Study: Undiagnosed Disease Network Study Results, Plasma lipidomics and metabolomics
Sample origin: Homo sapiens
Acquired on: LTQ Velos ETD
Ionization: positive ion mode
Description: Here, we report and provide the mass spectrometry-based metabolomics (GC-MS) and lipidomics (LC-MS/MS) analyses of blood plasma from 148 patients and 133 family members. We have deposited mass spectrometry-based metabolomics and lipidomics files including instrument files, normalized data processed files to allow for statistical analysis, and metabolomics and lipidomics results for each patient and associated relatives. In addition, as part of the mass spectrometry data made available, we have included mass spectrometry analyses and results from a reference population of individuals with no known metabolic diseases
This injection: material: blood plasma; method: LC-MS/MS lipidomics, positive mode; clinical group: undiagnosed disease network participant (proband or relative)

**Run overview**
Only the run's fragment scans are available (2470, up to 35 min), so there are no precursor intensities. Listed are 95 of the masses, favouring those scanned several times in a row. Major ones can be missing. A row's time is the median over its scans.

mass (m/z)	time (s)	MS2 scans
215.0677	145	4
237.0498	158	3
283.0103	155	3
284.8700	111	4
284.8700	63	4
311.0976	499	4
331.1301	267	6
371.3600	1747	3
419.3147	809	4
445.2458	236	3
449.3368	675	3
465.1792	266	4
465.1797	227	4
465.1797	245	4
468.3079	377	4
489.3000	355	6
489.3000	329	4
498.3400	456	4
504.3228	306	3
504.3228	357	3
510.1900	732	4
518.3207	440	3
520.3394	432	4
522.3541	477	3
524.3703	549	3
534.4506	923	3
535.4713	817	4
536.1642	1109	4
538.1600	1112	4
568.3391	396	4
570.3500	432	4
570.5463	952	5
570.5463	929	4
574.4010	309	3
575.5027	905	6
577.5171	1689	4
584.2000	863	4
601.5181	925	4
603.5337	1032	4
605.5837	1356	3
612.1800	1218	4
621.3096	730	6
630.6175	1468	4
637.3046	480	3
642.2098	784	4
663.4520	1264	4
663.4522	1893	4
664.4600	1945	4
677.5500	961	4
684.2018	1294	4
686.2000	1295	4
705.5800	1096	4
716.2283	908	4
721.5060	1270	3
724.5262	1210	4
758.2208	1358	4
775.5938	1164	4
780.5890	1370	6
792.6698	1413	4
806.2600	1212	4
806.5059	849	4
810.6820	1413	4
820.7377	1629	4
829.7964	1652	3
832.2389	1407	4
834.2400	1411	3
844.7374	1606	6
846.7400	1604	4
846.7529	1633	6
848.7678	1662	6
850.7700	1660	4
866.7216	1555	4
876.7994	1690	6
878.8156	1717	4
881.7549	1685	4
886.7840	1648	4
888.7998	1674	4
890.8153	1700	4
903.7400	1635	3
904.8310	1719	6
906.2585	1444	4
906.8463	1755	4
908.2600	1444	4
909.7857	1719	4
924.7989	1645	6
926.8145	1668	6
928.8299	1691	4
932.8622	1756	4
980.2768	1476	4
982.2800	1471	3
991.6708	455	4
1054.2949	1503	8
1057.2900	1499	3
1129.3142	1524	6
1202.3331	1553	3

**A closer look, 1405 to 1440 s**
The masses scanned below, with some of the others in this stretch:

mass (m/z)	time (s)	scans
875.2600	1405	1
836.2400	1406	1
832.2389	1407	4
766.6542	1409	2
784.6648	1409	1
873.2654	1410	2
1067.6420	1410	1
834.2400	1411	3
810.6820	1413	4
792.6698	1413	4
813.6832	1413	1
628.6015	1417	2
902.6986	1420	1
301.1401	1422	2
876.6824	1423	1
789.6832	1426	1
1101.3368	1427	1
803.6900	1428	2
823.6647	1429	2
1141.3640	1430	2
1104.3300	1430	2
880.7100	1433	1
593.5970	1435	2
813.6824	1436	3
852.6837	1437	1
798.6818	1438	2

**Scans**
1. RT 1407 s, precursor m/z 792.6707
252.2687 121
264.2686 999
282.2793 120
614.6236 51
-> Probably HexCer 42:2;O2, C48H91NO8, as [M+H-H2O]+. (p = 0.82).
Peaks: 614.6236: C42H80NO+ (C6H10O6 lost) | 282.2793: C18H36NO+ | 264.2686: C18H34N+ | 252.2687: C17H34N+

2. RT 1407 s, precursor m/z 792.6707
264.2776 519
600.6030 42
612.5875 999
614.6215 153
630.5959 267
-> Ion formula C48H90NO7+; adduct and structure open. This scan alone may not settle the call.

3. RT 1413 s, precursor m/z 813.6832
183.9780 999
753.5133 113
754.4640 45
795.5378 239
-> Tentative composition C47H94N2O6P+. This scan alone may not settle the call.

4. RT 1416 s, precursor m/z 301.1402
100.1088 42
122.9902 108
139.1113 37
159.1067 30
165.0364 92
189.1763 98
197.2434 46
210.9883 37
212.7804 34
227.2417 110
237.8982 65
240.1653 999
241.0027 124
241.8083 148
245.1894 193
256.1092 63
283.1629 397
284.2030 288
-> Ion formula C16H22NaO4+; adduct and structure open. This ion alone may not settle the call.

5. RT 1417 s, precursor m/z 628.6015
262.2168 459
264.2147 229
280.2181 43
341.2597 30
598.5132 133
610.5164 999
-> Ion formula C42H78NO2+; adduct and structure open. This scan alone may not settle the call. Much of the strong signal is not assigned to this ion.

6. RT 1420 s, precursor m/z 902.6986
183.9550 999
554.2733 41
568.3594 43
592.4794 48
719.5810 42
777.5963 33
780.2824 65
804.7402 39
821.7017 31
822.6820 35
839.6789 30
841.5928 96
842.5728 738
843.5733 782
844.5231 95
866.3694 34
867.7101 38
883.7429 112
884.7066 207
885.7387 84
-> Tentative composition C54H97NO7P+. This scan alone may not settle the call.

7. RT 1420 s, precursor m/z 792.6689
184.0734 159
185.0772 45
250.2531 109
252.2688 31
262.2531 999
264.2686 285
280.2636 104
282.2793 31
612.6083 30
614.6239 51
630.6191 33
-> A weak lead: HexCer 42:2;O2, C48H91NO8, [M+H-H2O]+. (p = 0.61).
Peaks: 614.6239: C42H80NO+ (C6H10O6 lost) | 280.2636: C18H34NO+ | 264.2686: C18H34N+ | 262.2531: C18H32N+ | 250.2531: C17H32N+

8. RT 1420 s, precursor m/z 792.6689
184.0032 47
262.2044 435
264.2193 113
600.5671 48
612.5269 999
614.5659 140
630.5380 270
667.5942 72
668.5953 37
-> Ion formula C48H90NO7+; adduct and structure open. This scan alone may not settle the call.

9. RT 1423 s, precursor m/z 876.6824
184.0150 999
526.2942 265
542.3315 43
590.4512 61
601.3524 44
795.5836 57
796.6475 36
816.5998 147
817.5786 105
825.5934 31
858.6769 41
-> Probably PC O-44:6, C52H94NO7P, as [M+H]+. This scan alone may not settle the call. (p = 0.79).
Peaks: 816.5998: C49H85O7P+• | 526.2942: C27H45NO7P+ | 184.0150: C7H7NO3P+

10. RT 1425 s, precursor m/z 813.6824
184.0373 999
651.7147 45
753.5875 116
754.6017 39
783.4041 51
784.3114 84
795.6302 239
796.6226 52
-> Probably SM 42:2;O2, C47H93N2O6P, as [M+H]+. This scan alone may not settle the call. (p = 0.74).
Peaks: 651.7147: C43H91N2O+ (C4H3O5P lost) | 184.0373: C4H11NO5P+

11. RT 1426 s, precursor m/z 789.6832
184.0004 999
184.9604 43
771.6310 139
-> Likely formula C45H93N2O6P ([M+H]+, ion C45H94N2O6P+). (p = 0.72).
Peaks: 184.0004: C3H7NO6P+

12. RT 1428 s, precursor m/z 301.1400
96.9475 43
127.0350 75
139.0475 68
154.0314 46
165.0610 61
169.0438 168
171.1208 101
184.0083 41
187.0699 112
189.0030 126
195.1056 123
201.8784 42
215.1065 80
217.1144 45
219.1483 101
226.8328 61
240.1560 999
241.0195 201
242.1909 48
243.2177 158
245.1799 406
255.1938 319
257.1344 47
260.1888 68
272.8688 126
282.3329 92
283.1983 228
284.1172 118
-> Ion formula C16H22NaO4+; adduct and structure open. This ion alone may not settle the call.

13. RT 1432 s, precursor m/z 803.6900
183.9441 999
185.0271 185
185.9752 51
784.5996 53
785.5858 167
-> Tentative composition C46H94N2O6P+. What was isolated is the M+2 isotope of that ion.

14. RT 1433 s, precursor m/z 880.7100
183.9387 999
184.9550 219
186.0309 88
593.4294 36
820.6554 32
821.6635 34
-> Tentative composition C52H99NO7P+. This scan alone may not settle the call. Much of the strong signal is not assigned to this ion.

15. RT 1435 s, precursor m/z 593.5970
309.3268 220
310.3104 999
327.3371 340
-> Likely CCCCCCCCCCCCCCCCCC(=O)NCCNC(=O)CCCCCCCCCCCCCCCCC or a close isomer (C38H76N2O2, [M+H]+). (p = 0.75). Class: Fatty Acyls.
Peaks: 327.3371: C20H43N2O+ | 310.3104: C20H40NO+ | 309.3268: C20H41N2+

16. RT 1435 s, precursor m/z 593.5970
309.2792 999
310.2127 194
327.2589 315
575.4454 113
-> Tentative composition C38H77N2O2+. (p = 0.90).
Ranked candidates for C38H76N2O2 [M+H]+: CCCCCCCCCCCCCCCCCC(=O)NCCNC(=O)CCCCCCCCCCCCCCCCC 0.33 | something else 0.67
Peaks: 309.2792: C20H37O2+

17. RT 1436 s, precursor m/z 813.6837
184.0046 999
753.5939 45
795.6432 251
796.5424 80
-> Tentative composition C47H94N2O6P+. This scan alone may not settle the call.

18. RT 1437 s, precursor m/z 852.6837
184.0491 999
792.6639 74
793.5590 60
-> Tentative composition C50H95NO7P+. (p = 0.81). Class: Glycerophospholipids. This scan alone may not settle the call.
Peaks: 792.6639: C48H91NO5P+ (C2H4O2 lost)

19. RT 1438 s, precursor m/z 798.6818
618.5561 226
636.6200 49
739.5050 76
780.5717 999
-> Tentative composition C47H92NO8+. This scan alone may not settle the call.

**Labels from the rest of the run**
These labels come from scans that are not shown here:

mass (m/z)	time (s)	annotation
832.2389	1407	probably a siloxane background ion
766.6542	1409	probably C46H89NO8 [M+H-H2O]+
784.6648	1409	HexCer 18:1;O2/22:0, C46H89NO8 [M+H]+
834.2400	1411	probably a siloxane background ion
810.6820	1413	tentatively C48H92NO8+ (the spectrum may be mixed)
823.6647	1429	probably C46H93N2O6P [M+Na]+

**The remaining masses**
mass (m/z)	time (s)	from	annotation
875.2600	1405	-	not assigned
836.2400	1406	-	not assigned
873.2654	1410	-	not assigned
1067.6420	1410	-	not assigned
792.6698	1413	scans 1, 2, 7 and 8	likely HexCer 42:2;O2, C48H91NO8 [M+H-H2O]+
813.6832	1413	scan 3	tentatively C47H94N2O6P+
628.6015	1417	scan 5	probably C42H78NO2+ (the spectrum may be mixed)
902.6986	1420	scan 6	tentatively C54H97NO7P+
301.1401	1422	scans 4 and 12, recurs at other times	probably C16H22NaO4+ (perhaps background, or a peak's tail)
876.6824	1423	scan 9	likely PC O-44:6, C52H94NO7P [M+H]+
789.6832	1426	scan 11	probably C45H93N2O6P [M+H]+
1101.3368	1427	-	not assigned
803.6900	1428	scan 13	perhaps an isotope peak of C46H94N2O6P+
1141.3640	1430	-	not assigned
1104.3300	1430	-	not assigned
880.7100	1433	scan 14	tentatively C52H99NO7P+ (the spectrum may be mixed)
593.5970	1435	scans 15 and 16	likely CCCCCCCCCCCCCCCCCC(=O)NCCNC(=O)CCCCCCCCCCCCCCCCC or an isomer, C38H76N2O2 [M+H]+, usually a lab contaminant
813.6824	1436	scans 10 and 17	likely SM 42:2;O2, C47H93N2O6P [M+H]+
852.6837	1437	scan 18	tentatively C50H95NO7P+
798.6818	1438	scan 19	tentatively C47H92NO8+